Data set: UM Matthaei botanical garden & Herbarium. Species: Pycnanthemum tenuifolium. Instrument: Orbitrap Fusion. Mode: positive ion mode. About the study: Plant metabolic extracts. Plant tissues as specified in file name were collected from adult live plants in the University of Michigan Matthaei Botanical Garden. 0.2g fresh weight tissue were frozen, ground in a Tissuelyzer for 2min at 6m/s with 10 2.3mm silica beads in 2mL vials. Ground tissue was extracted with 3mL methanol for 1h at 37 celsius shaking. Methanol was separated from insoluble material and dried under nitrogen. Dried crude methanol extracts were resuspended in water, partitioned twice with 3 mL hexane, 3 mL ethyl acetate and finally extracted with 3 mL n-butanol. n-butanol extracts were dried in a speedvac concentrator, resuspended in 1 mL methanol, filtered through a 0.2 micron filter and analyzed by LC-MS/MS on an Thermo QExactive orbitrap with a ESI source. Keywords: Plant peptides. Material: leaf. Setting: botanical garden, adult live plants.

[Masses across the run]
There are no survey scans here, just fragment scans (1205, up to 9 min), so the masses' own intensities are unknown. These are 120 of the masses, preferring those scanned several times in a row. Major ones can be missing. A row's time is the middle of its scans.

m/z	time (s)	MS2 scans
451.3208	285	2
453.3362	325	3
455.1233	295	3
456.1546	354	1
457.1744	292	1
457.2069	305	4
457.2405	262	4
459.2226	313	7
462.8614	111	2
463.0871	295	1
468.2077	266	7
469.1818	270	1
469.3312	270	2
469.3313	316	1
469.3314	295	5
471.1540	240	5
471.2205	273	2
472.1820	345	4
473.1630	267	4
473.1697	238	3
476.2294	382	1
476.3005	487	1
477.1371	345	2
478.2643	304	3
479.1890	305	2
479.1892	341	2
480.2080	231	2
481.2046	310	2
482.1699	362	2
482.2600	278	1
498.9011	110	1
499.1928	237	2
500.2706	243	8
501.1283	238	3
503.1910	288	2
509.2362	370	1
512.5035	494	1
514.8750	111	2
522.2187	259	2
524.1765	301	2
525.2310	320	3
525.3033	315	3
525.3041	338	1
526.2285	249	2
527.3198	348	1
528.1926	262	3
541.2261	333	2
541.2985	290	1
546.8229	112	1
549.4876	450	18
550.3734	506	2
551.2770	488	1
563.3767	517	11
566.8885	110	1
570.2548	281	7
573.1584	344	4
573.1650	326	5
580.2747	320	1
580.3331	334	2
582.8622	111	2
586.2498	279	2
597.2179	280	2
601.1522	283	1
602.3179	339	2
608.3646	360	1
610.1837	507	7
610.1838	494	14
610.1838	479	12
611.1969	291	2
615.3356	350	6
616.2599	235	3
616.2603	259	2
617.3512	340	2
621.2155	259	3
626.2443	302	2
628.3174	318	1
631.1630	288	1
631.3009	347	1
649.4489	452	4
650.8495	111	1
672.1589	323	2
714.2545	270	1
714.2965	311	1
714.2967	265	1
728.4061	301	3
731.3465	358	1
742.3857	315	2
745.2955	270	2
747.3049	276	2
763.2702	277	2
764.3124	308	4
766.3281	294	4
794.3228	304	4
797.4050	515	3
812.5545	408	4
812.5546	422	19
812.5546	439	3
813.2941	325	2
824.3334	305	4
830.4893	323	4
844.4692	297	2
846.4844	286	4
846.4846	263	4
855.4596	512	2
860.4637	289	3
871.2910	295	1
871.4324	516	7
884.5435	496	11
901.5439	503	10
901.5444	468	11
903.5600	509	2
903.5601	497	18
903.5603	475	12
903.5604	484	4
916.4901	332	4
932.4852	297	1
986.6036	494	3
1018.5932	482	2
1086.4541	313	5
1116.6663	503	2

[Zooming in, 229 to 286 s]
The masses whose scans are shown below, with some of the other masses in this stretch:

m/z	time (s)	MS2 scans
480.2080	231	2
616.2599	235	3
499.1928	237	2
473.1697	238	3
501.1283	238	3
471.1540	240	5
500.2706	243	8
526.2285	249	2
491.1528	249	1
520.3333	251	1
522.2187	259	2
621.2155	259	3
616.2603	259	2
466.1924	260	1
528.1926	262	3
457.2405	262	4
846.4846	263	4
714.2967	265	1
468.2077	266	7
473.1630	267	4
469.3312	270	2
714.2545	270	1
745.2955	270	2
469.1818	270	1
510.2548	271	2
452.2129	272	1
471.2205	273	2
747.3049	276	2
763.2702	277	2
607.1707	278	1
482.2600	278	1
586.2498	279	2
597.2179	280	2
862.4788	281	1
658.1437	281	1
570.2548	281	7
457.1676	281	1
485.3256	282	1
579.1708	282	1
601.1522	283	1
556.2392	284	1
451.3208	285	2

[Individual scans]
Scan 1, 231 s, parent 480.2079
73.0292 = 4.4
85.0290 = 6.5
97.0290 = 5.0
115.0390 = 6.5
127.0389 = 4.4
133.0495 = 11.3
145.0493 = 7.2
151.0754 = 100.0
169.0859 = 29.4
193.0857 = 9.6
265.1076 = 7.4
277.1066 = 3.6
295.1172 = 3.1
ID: Ion C20H34NO12+, likely [M+NH4]+ of C20H30O12; structure open.
Assigned peaks:
- 73.0292 = C3H5O2+
- 85.0290 = C4H5O2+
- 97.0290 = C5H5O2+
- 115.0390 = C5H7O3+
- 127.0389 = C6H7O3+
- 133.0495 = C5H9O4+
- 145.0493 = C6H9O4+
- 151.0754 = C9H11O2+
- 169.0859 = C9H13O3+
- 193.0857 = C11H13O3+
Candidates for C20H30O12 [M+NH4]+, with the chance of each:
- COc1ccc(CCOC2OC(COC3OCC(O)C(O)C3O)C(O)C(O)C2O)cc1O (in silico): 0.04
- COc1cc(CCOC2OC(COC3OCC(O)C(O)C3O)C(O)C(O)C2O)ccc1O (in silico): 0.04
- COc1cc(CCO)ccc1OC1OC(COC2OCC(O)C(O)C2O)C(O)C(O)C1O (in silico): 0.03
- something else: 0.89

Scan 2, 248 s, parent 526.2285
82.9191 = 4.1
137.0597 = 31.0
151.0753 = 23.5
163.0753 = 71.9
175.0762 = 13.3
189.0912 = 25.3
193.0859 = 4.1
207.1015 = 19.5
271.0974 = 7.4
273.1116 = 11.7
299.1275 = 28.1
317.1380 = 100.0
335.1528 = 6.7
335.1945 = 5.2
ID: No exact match. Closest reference: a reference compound, COc1ccc(C2Oc3c(OC)cc(CCCO)cc3C2COC2OC(CO)C(O)C(O)C2O)cc1OC ([M+NH4]+ 554.2596), shifted by -28.0313 (-C2H4). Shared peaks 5, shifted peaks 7. Likely C25H32O11, observed as [M+NH4]+. The formula is firmer than the structure.
Assigned peaks:
- 137.0597 = C8H9O2+
- 151.0753 = C9H11O2+
- 163.0753 = C10H11O2+
- 175.0762 = C11H11O2+
- 189.0912 = C12H13O2+
- 207.1015 = C12H15O3+
- 271.0974 = C16H15O4+
- 273.1116 = C16H17O4+
- 299.1275 = C18H19O4+
- 317.1380 = C18H21O5+

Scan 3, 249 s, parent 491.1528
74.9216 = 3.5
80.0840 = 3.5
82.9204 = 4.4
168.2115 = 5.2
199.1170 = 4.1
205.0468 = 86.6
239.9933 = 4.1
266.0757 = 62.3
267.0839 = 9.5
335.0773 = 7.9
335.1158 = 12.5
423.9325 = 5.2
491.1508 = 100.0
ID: Ion C22H28NaO11+, likely [M+Na]+ of C22H28O11; structure open.
Assigned peaks:
- 205.0468 = C9H10NaO4+
- 266.0757 = C11H15NaO6+•
- 267.0839 = C11H16NaO6+
- 335.0773 = C16H15O8+
- 491.1508 = C22H28NaO11+ (precursor)
Candidates for C22H28O11 [M+Na]+, with the chance of each:
- COc1cc(C(=O)C(CO)Oc2c(OC)cc(C(O)C(O)CO)cc2OC)cc(OC)c1O (in silico): 0.19
- something else: 0.81

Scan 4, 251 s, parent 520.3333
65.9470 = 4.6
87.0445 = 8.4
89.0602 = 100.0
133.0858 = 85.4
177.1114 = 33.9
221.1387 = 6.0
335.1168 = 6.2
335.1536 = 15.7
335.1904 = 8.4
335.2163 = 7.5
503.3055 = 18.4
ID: [M+NH4]+ of C22H46O12: undecaethylene glycol, OCCOCCOCCOCCOCCOCCOCCOCCOCCOCCOCCO.
Assigned peaks:
- 87.0445 = C4H7O2+
- 89.0602 = C4H9O2+
- 133.0858 = C6H13O3+
- 177.1114 = C8H17O4+
- 221.1387 = C10H21O5+
- 503.3055 = C22H47O12+ (NH3 lost)
Candidates for C22H46O12 [M+NH4]+, with the chance of each:
- undecaethylene glycol, OCCOCCOCCOCCOCCOCCOCCOCCOCCOCCOCCO: 0.94
- something else: 0.06

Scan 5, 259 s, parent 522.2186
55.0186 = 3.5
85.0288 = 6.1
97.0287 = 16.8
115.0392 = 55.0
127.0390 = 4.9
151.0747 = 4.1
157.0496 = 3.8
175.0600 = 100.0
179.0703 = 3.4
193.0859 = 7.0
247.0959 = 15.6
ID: Ion C22H36NO13+, likely [M+NH4]+ of C22H32O13; structure open.
Assigned peaks:
- 85.0288 = C4H5O2+
- 97.0287 = C5H5O2+
- 115.0392 = C5H7O3+
- 127.0390 = C6H7O3+
- 151.0747 = C9H11O2+
- 175.0600 = C7H11O5+
- 193.0859 = C11H13O3+
- 247.0959 = C14H15O4+

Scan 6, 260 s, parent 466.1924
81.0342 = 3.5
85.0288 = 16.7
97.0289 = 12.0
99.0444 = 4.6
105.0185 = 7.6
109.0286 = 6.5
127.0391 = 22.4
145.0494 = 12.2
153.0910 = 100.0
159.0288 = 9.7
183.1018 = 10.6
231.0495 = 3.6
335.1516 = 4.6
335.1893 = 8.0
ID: Ion C19H32NO12+, likely [M+NH4]+ of C19H28O12; structure open.
Assigned peaks:
- 85.0288 = C4H5O2+
- 97.0289 = C5H5O2+
- 99.0444 = C5H7O2+
- 105.0185 = C3H5O4+
- 109.0286 = C6H5O2+
- 127.0391 = C6H7O3+
- 145.0494 = C6H9O4+
- 153.0910 = C9H13O2+
- 159.0288 = C6H7O5+
- 183.1018 = C10H15O3+
Candidates for C19H28O12 [M+NH4]+, with the chance of each:
- CC1CC2OC(=O)C(COC3OC(COC(=O)CC(=O)O)C(O)C(O)C3O)C2C1CO (in silico): 0.12
- something else: 0.88

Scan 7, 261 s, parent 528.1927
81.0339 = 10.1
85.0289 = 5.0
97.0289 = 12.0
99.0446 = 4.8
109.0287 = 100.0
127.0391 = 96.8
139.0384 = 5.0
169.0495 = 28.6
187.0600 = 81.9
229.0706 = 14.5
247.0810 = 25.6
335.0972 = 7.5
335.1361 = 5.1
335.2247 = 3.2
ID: Ion C20H34NO15+, likely [M+NH4]+ of C20H30O15; structure open.
Assigned peaks:
- 81.0339 = C5H5O+
- 85.0289 = C4H5O2+
- 97.0289 = C5H5O2+
- 99.0446 = C5H7O2+
- 109.0287 = C6H5O2+
- 127.0391 = C6H7O3+
- 139.0384 = C7H7O3+
- 169.0495 = C8H9O4+
- 187.0600 = C8H11O5+
- 229.0706 = C10H13O6+
- 247.0810 = C10H15O7+
- 335.0972 = C13H19O10+

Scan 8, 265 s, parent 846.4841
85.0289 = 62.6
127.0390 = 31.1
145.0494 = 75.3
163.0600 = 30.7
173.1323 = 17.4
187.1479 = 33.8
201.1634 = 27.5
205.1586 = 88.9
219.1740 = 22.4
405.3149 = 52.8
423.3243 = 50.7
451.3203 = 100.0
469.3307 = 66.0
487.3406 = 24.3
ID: Ion C42H72NO16+, likely [M+NH4]+ of C42H68O16; structure open. Class: Prenol lipids.
Assigned peaks:
- 85.0289 = C4H5O2+
- 127.0390 = C6H7O3+
- 145.0494 = C6H9O4+
- 163.0600 = C6H11O5+
- 173.1323 = C13H17+
- 187.1479 = C14H19+
- 201.1634 = C15H21+
- 205.1586 = C14H21O+
- 219.1740 = C15H23O+
- 405.3149 = C29H41O+
- 423.3243 = C29H43O2+
- 451.3203 = C30H43O3+
- 469.3307 = C30H45O4+
- 487.3406 = C30H47O5+

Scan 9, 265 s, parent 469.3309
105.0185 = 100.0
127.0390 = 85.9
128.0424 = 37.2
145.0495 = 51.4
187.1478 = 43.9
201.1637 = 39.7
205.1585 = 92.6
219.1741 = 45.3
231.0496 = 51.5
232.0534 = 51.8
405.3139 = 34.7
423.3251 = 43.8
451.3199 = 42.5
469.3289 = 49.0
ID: Level 4: C30H45O4+.
Assigned peaks:
- 105.0185 = C3H5O4+
- 127.0390 = C6H7O3+
- 145.0495 = C6H9O4+
- 187.1478 = C14H19+
- 201.1637 = C15H21+
- 205.1585 = C14H21O+
- 219.1741 = C15H23O+
- 405.3139 = C29H41O+ (CH2O2 + H2O lost)
- 423.3251 = C29H43O2+ (CH2O2 lost)
- 451.3199 = C30H43O3+ (H2O lost)
- 469.3289 = C30H45O4+ (precursor)

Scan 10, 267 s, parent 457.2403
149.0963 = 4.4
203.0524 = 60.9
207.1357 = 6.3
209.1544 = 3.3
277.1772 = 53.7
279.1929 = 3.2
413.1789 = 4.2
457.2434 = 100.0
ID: Ion C21H38NaO9+, likely [M+Na]+ of C21H38O9; structure open.
Assigned peaks:
- 149.0963 = C10H13O+
- 203.0524 = C6H12NaO6+
- 207.1357 = C11H20NaO2+
- 209.1544 = C13H21O2+
- 277.1772 = C15H26NaO3+
- 279.1929 = C15H28NaO3+
- 413.1789 = C18H30NaO9+ (C3H8 lost)
- 457.2434 = C21H38NaO9+ (precursor)

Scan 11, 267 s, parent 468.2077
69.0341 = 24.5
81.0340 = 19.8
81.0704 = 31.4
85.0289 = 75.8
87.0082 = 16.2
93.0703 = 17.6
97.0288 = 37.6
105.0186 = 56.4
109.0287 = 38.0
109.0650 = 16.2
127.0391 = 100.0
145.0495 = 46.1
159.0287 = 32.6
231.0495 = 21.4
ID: Ion C19H34NO12+, likely [M+NH4]+ of C19H30O12; structure open.
Assigned peaks:
- 69.0341 = C4H5O+
- 81.0340 = C5H5O+
- 81.0704 = C6H9+
- 85.0289 = C4H5O2+
- 87.0082 = C3H3O3+
- 93.0703 = C7H9+
- 97.0288 = C5H5O2+
- 105.0186 = C3H5O4+
- 109.0287 = C6H5O2+
- 109.0650 = C7H9O+
- 127.0391 = C6H7O3+
- 145.0495 = C6H9O4+
- 159.0287 = C6H7O5+
- 231.0495 = C9H11O7+

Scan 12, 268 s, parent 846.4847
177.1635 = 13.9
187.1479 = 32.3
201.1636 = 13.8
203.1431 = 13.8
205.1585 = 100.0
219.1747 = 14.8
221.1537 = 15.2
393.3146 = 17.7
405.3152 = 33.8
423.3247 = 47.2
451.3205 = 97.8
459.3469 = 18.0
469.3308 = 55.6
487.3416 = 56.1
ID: Ion C42H72NO16+, likely [M+NH4]+ of C42H68O16; structure open. Class: Prenol lipids.
Assigned peaks:
- 177.1635 = C13H21+
- 187.1479 = C14H19+
- 201.1636 = C15H21+
- 203.1431 = C14H19O+
- 205.1585 = C14H21O+
- 219.1747 = C15H23O+
- 221.1537 = C14H21O2+
- 393.3146 = C28H41O+
- 405.3152 = C29H41O+
- 423.3247 = C29H43O2+
- 451.3205 = C30H43O3+
- 459.3469 = C29H47O4+
- 469.3308 = C30H45O4+
- 487.3416 = C30H47O5+

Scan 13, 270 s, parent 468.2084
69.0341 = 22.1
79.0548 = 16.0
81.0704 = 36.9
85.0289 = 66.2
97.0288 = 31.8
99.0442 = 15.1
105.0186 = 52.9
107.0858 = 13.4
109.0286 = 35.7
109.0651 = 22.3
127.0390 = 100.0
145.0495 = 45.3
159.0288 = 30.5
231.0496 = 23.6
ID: Ion C19H34NO12+, likely [M+NH4]+ of C19H30O12; structure open.
Assigned peaks:
- 69.0341 = C4H5O+
- 79.0548 = C6H7+
- 81.0704 = C6H9+
- 85.0289 = C4H5O2+
- 97.0288 = C5H5O2+
- 99.0442 = C5H7O2+
- 105.0186 = C3H5O4+
- 107.0858 = C8H11+
- 109.0286 = C6H5O2+
- 109.0651 = C7H9O+
- 127.0390 = C6H7O3+
- 145.0495 = C6H9O4+
- 159.0288 = C6H7O5+
- 231.0496 = C9H11O7+

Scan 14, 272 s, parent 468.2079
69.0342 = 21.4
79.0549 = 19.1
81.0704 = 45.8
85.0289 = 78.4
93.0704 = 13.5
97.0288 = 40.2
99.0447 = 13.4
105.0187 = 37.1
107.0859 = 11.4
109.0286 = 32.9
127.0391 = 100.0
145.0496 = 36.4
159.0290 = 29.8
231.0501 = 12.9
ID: Ion C19H34NO12+, likely [M+NH4]+ of C19H30O12; structure open.
Assigned peaks:
- 69.0342 = C4H5O+
- 79.0549 = C6H7+
- 81.0704 = C6H9+
- 85.0289 = C4H5O2+
- 93.0704 = C7H9+
- 97.0288 = C5H5O2+
- 99.0447 = C5H7O2+
- 105.0187 = C3H5O4+
- 107.0859 = C8H11+
- 109.0286 = C6H5O2+
- 127.0391 = C6H7O3+
- 145.0496 = C6H9O4+
- 159.0290 = C6H7O5+
- 231.0501 = C9H11O7+

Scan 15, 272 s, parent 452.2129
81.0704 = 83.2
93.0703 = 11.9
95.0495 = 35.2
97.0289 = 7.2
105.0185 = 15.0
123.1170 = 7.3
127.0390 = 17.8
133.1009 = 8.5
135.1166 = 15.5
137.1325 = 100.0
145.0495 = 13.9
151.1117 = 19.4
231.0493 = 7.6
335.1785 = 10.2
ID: Ion C19H34NO11+, likely [M+NH4]+ of C19H30O11; structure open.
Assigned peaks:
- 81.0704 = C6H9+
- 93.0703 = C7H9+
- 95.0495 = C6H7O+
- 97.0289 = C5H5O2+
- 105.0185 = C3H5O4+
- 123.1170 = C9H15+
- 127.0390 = C6H7O3+
- 133.1009 = C10H13+
- 135.1166 = C10H15+
- 137.1325 = C10H17+
- 145.0495 = C6H9O4+
- 151.1117 = C10H15O+
- 231.0493 = C9H11O7+

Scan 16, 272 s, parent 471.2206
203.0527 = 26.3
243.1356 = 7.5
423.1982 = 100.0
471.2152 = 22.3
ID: Ion C21H36NaO10+, likely [M+Na]+ of C21H36O10; structure open. This scan alone may not settle the call.
Assigned peaks:
- 203.0527 = C6H12NaO6+
- 243.1356 = C14H20NaO2+
- 423.1982 = C20H32NaO8+ (CH4O2 lost)
- 471.2152 = C21H36NaO10+ (precursor)

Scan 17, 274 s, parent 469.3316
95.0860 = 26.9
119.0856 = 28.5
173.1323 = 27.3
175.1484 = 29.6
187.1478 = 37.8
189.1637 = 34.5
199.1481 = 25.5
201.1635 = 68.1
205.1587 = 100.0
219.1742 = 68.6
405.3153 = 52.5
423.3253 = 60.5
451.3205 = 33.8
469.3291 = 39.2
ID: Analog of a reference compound (C=C(C)C1CCC2(C(=O)O)CCC3(C)C(CCC4C5(C)CCC(=O)C(C)(C)C5C(O)CC43C)C12); mass difference -2.0157, -H2. 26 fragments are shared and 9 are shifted. So [M+H]+ of C30H44O4. Suggests two fewer hydrogens (one more ring or double bond). Treat the relationship as a lead only.
Assigned peaks:
- 95.0860 = C7H11+
- 119.0856 = C9H11+
- 173.1323 = C13H17+
- 175.1484 = C13H19+
- 187.1478 = C14H19+
- 189.1637 = C14H21+
- 199.1481 = C15H19+
- 201.1635 = C15H21+
- 205.1587 = C14H21O+
- 219.1742 = C15H23O+
- 405.3153 = C29H41O+ (CH2O2 + H2O lost)
- 451.3205 = C30H43O3+ (H2O lost)
- 469.3291 = C30H45O4+ (precursor)

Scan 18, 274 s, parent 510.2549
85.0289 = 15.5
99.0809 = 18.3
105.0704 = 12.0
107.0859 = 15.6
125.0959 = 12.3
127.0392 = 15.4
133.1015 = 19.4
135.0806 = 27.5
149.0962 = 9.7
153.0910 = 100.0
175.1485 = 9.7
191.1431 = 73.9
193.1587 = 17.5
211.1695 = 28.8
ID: Ion C22H40NO12+, likely [M+NH4]+ of C22H36O12; structure open.
Assigned peaks:
- 85.0289 = C4H5O2+
- 99.0809 = C6H11O+
- 105.0704 = C8H9+
- 107.0859 = C8H11+
- 125.0959 = C8H13O+
- 127.0392 = C6H7O3+
- 133.1015 = C10H13+
- 135.0806 = C9H11O+
- 149.0962 = C10H13O+
- 153.0910 = C9H13O2+
- 175.1485 = C13H19+
- 191.1431 = C13H19O+
- 193.1587 = C13H21O+
- 211.1695 = C13H23O2+

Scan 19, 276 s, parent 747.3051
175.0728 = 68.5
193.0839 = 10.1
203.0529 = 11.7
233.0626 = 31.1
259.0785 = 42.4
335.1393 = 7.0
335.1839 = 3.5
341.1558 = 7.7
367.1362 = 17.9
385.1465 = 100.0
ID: Best ion formula, uncertain: C32H52NaO18+. Another ion of the same compound would help confirm this.
Assigned peaks:
- 175.0728 = C9H12NaO2+
- 193.0839 = C9H14NaO3+
- 203.0529 = C6H12NaO6+
- 233.0626 = C7H14NaO7+
- 259.0785 = C9H16NaO7+
- 367.1362 = C16H24NaO8+
- 385.1465 = C16H26NaO9+

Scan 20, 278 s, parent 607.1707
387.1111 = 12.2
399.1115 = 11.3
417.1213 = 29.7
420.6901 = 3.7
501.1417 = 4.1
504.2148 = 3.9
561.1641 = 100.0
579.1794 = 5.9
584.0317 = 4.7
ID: Neutral losses: CH2O2 to 561.1641. Ranked ion formulas (unconfirmed): C34H27N2O9+ 0.41. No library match.

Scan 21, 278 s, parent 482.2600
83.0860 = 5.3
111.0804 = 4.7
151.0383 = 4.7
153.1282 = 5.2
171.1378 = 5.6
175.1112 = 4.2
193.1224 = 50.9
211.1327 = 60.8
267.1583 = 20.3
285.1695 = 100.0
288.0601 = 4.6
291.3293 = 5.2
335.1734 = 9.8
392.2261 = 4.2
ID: Ion C21H40NO11+, likely [M+NH4]+ of C21H36O11; structure open.
Assigned peaks:
- 83.0860 = C6H11+
- 111.0804 = C7H11O+
- 151.0383 = C8H7O3+
- 153.1282 = C10H17O+
- 171.1378 = C10H19O2+
- 175.1112 = C12H15O+
- 193.1224 = C12H17O2+
- 211.1327 = C12H19O3+
- 285.1695 = C15H25O5+

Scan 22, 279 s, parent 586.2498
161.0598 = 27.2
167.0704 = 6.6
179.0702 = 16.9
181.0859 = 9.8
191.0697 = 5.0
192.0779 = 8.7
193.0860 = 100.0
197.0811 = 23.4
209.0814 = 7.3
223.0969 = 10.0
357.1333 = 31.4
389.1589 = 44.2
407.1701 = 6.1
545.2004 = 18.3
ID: Ion C27H40NO13+, likely [M+NH4]+ of C27H36O13; structure open.
Assigned peaks:
- 161.0598 = C10H9O2+
- 167.0704 = C9H11O3+
- 179.0702 = C10H11O3+
- 181.0859 = C10H13O3+
- 191.0697 = C11H11O3+
- 193.0860 = C11H13O3+
- 197.0811 = C10H13O4+
- 209.0814 = C11H13O4+
- 223.0969 = C12H15O4+
- 389.1589 = C21H25O7+
- 407.1701 = C21H27O8+

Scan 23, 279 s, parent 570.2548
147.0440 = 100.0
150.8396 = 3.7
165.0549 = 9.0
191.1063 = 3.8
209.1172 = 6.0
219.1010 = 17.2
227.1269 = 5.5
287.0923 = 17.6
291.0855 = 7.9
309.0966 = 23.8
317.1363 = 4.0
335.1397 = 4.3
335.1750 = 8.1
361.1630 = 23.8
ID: Ion C27H40NO12+, likely [M+NH4]+ of C27H36O12; structure open.
Assigned peaks:
- 147.0440 = C9H7O2+
- 165.0549 = C9H9O3+
- 209.1172 = C12H17O3+
- 219.1010 = C13H15O3+
- 227.1269 = C12H19O4+
- 287.0923 = C16H15O5+
- 291.0855 = C15H15O6+
- 309.0966 = C15H17O7+

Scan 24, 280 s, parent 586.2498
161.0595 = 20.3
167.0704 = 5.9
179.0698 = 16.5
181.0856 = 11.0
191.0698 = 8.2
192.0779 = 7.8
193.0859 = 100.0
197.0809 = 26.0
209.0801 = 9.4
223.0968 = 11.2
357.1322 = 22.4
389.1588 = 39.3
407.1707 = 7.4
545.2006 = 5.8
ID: Ion C27H40NO13+, likely [M+NH4]+ of C27H36O13; structure open.
Assigned peaks:
- 161.0595 = C10H9O2+
- 167.0704 = C9H11O3+
- 179.0698 = C10H11O3+
- 181.0856 = C10H13O3+
- 191.0698 = C11H11O3+
- 193.0859 = C11H13O3+
- 197.0809 = C10H13O4+
- 209.0801 = C11H13O4+
- 223.0968 = C12H15O4+
- 389.1588 = C21H25O7+
- 407.1707 = C21H27O8+

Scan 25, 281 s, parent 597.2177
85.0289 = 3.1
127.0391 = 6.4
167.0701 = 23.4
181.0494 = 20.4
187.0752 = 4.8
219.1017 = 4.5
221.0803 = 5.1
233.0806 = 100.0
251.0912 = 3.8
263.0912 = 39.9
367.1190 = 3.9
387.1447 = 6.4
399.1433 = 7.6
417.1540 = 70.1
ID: Tentatively COc1cc(C(=O)C2COC(c3cc(OC)c(OC4OC(CO)C(O)C(O)C4O)c(OC)c3)C2CO)cc(OC)c1O or a related isomer (C28H36O14, [M+H]+). Class: Lignan glycosides.
Assigned peaks:
- 127.0391 = C6H7O3+
- 167.0701 = C9H11O3+
- 181.0494 = C9H9O4+
- 187.0752 = C12H11O2+
- 219.1017 = C13H15O3+
- 221.0803 = C12H13O4+
- 233.0806 = C13H13O4+
- 263.0912 = C14H15O5+
- 387.1447 = C21H23O7+
- 399.1433 = C22H23O7+
- 417.1540 = C22H25O8+

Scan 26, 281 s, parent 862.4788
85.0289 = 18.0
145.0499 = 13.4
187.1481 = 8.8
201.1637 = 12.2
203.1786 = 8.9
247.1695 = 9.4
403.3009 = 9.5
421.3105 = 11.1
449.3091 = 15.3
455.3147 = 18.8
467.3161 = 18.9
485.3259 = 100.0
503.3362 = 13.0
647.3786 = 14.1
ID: Ion C42H72NO17+, likely [M+NH4]+ of C42H68O17; structure open.
Assigned peaks:
- 85.0289 = C4H5O2+
- 145.0499 = C6H9O4+
- 187.1481 = C14H19+
- 201.1637 = C15H21+
- 203.1786 = C15H23+
- 247.1695 = C16H23O2+
- 403.3009 = C29H39O+
- 421.3105 = C29H41O2+
- 455.3147 = C29H43O4+
- 467.3161 = C30H43O4+
- 485.3259 = C30H45O5+
- 503.3362 = C30H47O6+
Candidates for C42H68O17 [M+NH4]+, with the chance of each:
- CC1(C)CCC2(C(=O)O)C(O)CC3(C)C(=CCC4C5(C)CC(O)C(OC6OC(CO)C(O)C(O)C6OC6OC(CO)C(O)C(O)C6O)C(CO)(CO)C5CCC43C)C2C1: 0.18
- something else: 0.82

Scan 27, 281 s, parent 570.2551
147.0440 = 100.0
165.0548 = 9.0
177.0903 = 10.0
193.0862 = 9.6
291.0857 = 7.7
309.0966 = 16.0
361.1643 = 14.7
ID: Ion C27H40NO12+, likely [M+NH4]+ of C27H36O12; structure open.
Assigned peaks:
- 147.0440 = C9H7O2+
- 165.0548 = C9H9O3+
- 177.0903 = C11H13O2+
- 193.0862 = C11H13O3+
- 291.0857 = C15H15O6+
- 309.0966 = C15H17O7+
- 361.1643 = C20H25O6+

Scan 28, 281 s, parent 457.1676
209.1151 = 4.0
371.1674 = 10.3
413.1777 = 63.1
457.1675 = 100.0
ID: Ion C19H30NaO11+, likely [M+Na]+ of C19H30O11; structure open.
Assigned peaks:
- 209.1151 = C10H18NaO3+
- 371.1674 = C16H28NaO8+ (C3H2O3 lost)
- 413.1777 = C18H30NaO9+ (CO2 lost)
- 457.1675 = C19H30NaO11+ (precursor)

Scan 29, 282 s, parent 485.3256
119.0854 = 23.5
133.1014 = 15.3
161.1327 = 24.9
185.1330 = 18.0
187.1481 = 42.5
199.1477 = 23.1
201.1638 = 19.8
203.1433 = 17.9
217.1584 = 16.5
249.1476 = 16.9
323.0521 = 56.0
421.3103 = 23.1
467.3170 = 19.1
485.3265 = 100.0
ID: Composition C30H45O5+; not identified further.
Assigned peaks:
- 119.0854 = C9H11+
- 133.1014 = C10H13+
- 161.1327 = C12H17+
- 185.1330 = C14H17+
- 187.1481 = C14H19+
- 199.1477 = C15H19+
- 201.1638 = C15H21+
- 203.1433 = C14H19O+
- 217.1584 = C15H21O+
- 249.1476 = C15H21O3+
- 421.3103 = C29H41O2+ (CH2O2 + H2O lost)
- 467.3170 = C30H43O4+ (H2O lost)
- 485.3265 = C30H45O5+ (precursor)

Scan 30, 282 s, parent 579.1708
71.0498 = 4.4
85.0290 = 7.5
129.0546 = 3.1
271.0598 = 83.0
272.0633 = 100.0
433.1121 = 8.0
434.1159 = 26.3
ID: Tentatively Isorhoifolin, CC1OC(OCC2OC(Oc3cc(O)c4c(=O)cc(-c5ccc(O)cc5)oc4c3)C(O)C(O)C2O)C(O)C(O)C1O or a related isomer (C27H30O14, [M+H]+).
Assigned peaks:
- 71.0498 = C4H7O+
- 85.0290 = C4H5O2+
- 271.0598 = C15H11O5+
- 433.1121 = C21H21O10+

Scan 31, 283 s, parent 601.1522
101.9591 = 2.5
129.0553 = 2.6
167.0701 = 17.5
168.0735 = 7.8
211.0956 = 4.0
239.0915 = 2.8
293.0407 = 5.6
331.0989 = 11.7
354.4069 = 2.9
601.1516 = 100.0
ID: Appears at about the same time as scan 30, and the two masses fit one molecule, C27H30O14, as [M+H]+ there and [M+Na]+ here. So this ion is probably C27H30NaO14+.
Assigned peaks:
- 129.0553 = C6H9O3+
- 167.0701 = C9H11O3+
- 211.0956 = C11H15O4+
- 239.0915 = C12H15O5+
- 331.0989 = C12H20NaO9+
- 601.1516 = C27H30NaO14+ (precursor)
Candidates for C27H30O14 [M+Na]+, with the chance of each:
- Cc1c(OC2OC(CO)C(O)C(O)C2OC2OC(C)C(O)C(O)C2O)cc2c(c1O)C(=O)c1ccc(O)cc1C2=O: 0.32
- something else: 0.68

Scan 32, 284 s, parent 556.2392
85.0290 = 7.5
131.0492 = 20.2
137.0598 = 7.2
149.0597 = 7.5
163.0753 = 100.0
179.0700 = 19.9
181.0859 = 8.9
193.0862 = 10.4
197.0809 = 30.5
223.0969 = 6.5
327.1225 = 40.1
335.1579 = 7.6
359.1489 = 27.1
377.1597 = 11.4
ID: Ion C26H38NO12+, likely [M+NH4]+ of C26H34O12; structure open.
Assigned peaks:
- 85.0290 = C4H5O2+
- 131.0492 = C9H7O+
- 137.0598 = C8H9O2+
- 149.0597 = C9H9O2+
- 163.0753 = C10H11O2+
- 179.0700 = C10H11O3+
- 181.0859 = C10H13O3+
- 193.0862 = C11H13O3+
- 197.0809 = C10H13O4+
- 223.0969 = C12H15O4+
- 359.1489 = C20H23O6+
- 377.1597 = C20H25O7+

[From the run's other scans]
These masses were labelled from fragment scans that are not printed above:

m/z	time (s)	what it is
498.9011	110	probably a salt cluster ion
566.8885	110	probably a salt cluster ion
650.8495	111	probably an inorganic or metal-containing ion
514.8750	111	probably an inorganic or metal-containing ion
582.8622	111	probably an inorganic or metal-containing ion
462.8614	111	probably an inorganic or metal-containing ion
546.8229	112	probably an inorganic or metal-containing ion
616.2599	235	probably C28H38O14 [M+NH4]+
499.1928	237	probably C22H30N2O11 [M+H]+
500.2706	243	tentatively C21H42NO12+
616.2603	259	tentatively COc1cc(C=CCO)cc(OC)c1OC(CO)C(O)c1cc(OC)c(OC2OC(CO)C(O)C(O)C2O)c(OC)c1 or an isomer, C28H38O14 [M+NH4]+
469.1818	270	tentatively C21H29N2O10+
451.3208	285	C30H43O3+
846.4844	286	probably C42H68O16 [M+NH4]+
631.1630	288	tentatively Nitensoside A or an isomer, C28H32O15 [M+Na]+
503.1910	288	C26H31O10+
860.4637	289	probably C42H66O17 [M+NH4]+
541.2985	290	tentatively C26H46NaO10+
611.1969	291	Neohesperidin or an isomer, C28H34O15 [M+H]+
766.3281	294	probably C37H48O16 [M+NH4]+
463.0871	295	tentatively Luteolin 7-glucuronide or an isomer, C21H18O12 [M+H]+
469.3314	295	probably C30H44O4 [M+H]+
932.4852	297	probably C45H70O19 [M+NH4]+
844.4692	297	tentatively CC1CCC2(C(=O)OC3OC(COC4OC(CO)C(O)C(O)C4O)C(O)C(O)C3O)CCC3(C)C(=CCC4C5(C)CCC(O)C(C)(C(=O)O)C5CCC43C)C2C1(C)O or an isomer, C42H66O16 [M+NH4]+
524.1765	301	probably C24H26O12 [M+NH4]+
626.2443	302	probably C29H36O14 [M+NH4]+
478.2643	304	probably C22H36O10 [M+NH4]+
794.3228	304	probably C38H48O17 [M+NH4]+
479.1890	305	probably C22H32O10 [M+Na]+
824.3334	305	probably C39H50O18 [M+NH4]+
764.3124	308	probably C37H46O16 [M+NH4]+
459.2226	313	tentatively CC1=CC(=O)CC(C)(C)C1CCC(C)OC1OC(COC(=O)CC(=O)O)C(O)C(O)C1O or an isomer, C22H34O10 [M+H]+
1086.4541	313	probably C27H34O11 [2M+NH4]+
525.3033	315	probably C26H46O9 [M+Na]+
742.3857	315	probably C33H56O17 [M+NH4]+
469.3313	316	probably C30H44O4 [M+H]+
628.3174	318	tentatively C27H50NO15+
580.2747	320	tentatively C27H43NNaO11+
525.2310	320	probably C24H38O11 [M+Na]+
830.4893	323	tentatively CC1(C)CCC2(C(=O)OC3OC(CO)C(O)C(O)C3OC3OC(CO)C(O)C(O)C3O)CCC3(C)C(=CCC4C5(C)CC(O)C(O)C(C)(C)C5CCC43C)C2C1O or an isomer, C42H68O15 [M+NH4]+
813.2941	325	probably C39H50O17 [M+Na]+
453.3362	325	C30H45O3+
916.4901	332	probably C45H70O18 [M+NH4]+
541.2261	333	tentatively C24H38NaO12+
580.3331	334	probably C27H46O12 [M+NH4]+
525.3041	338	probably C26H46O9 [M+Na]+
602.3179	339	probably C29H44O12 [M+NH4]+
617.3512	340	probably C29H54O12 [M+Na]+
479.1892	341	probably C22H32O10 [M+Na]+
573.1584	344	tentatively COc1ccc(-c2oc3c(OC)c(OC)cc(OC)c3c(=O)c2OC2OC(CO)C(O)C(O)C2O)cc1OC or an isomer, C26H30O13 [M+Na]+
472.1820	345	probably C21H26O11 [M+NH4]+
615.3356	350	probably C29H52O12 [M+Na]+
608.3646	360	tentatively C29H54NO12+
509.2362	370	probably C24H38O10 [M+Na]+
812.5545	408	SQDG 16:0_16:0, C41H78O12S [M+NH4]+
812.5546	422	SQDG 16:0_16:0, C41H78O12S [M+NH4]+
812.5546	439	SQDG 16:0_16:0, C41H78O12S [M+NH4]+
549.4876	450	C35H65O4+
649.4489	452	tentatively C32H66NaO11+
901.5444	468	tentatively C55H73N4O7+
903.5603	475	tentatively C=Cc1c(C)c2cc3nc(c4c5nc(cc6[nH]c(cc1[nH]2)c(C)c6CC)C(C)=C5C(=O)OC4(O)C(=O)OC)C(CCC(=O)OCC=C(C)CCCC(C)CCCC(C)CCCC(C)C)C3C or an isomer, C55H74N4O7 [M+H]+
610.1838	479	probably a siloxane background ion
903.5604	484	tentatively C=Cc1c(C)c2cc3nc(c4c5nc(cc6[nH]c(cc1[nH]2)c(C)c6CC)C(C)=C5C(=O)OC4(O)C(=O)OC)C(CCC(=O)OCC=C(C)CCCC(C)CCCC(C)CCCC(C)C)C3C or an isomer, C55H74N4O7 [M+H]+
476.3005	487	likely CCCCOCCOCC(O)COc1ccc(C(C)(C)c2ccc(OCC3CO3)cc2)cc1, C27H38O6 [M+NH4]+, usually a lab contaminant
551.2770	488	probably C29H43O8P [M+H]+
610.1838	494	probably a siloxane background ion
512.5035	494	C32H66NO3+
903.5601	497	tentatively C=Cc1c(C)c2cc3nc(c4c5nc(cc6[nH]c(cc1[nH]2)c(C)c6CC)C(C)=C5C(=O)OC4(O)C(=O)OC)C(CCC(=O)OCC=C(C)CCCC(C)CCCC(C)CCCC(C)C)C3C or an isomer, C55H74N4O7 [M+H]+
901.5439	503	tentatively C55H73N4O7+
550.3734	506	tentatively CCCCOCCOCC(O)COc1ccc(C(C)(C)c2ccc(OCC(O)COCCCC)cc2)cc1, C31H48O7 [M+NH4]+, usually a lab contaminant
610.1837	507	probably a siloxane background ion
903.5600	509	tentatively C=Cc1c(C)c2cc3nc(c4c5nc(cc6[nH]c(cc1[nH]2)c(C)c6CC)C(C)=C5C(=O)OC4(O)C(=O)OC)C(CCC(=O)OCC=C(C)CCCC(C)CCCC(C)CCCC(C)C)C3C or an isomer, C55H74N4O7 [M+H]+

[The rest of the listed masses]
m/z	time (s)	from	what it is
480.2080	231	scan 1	probably C20H30O12 [M+NH4]+
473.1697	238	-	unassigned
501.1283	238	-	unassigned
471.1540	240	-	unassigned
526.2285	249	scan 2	probably C25H32O11 [M+NH4]+
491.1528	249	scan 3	probably C22H28O11 [M+Na]+
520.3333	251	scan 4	undecaethylene glycol, C22H46O12 [M+NH4]+, usually a lab contaminant
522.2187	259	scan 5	probably C22H32O13 [M+NH4]+
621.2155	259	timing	probably [M+Na]+ of the molecule that gives 616.2603 (C28H38O14)
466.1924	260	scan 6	probably C19H28O12 [M+NH4]+
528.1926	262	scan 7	probably C20H30O15 [M+NH4]+
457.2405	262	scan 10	probably C21H38O9 [M+Na]+
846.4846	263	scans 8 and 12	probably C42H68O16 [M+NH4]+
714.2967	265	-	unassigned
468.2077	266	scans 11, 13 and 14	probably C19H30O12 [M+NH4]+
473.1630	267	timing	probably [M+Na]+ of the molecule that gives 468.2077 (C19H30O12)
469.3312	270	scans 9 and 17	probably C30H44O4 [M+H]+
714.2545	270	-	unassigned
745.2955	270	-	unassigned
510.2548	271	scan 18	probably C22H36O12 [M+NH4]+
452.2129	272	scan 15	probably C19H30O11 [M+NH4]+
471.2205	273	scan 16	probably C21H36O10 [M+Na]+
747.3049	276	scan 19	tentatively C32H52NaO18+
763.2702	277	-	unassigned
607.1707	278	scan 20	unassigned
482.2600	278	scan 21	probably C21H36O11 [M+NH4]+
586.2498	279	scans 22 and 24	probably C27H36O13 [M+NH4]+
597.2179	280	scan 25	tentatively COc1cc(C(=O)C2COC(c3cc(OC)c(OC4OC(CO)C(O)C(O)C4O)c(OC)c3)C2CO)cc(OC)c1O or an isomer, C28H36O14 [M+H]+
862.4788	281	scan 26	probably C42H68O17 [M+NH4]+
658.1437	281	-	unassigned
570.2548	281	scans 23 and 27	probably C27H36O12 [M+NH4]+
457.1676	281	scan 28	probably C19H30O11 [M+Na]+
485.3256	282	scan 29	C30H45O5+
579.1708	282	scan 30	tentatively Isorhoifolin or an isomer, C27H30O14 [M+H]+
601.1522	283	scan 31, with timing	probably [M+Na]+ of the molecule that gives 579.1708 (tentatively Isorhoifolin or an isomer)
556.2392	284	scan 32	probably C26H34O12 [M+NH4]+
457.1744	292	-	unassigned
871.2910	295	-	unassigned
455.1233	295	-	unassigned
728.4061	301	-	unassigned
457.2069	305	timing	probably [M+H]+ of the molecule that gives 479.1890 (C22H32O10)
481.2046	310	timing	probably [M+Na]+ of the molecule that gives 459.2226 (C22H34O10)
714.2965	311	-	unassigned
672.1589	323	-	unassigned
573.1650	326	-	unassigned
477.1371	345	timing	probably [M+Na]+ of the molecule that gives 472.1820 (C21H26O11)
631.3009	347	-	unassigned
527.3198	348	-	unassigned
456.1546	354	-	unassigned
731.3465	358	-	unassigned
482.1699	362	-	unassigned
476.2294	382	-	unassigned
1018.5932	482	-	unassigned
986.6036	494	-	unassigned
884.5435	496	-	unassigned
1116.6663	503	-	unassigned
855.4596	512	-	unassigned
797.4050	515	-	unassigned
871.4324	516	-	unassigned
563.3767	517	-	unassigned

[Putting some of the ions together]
- At 259 s, 2 masses probably come from one molecule, tentatively COc1cc(C=CCO)cc(OC)c1OC(CO)C(O)c1cc(OC)c(OC2OC(CO)C(O)C(O)C2O)c(OC)c1 or an isomer (C28H38O14): 616.2603 [M+NH4]+ and 621.2155 [M+Na]+.
- At 266 s, 2 masses probably come from one molecule, C19H30O12: 468.2077 [M+NH4]+ and 473.1630 [M+Na]+.
- At 282 s, 2 masses probably come from one molecule, tentatively Isorhoifolin or an isomer (C27H30O14): 579.1708 [M+H]+ and 601.1522 [M+Na]+.
- At 305 s, 2 masses probably come from one molecule, C22H32O10: 479.1890 [M+Na]+ and 457.2069 [M+H]+.
- At 313 s, 2 masses probably come from one molecule, tentatively CC1=CC(=O)CC(C)(C)C1CCC(C)OC1OC(COC(=O)CC(=O)O)C(O)C(O)C1O or an isomer (C22H34O10): 459.2226 [M+H]+ and 481.2046 [M+Na]+.
- At 345 s, 2 masses probably come from one molecule, C21H26O11: 472.1820 [M+NH4]+ and 477.1371 [M+Na]+.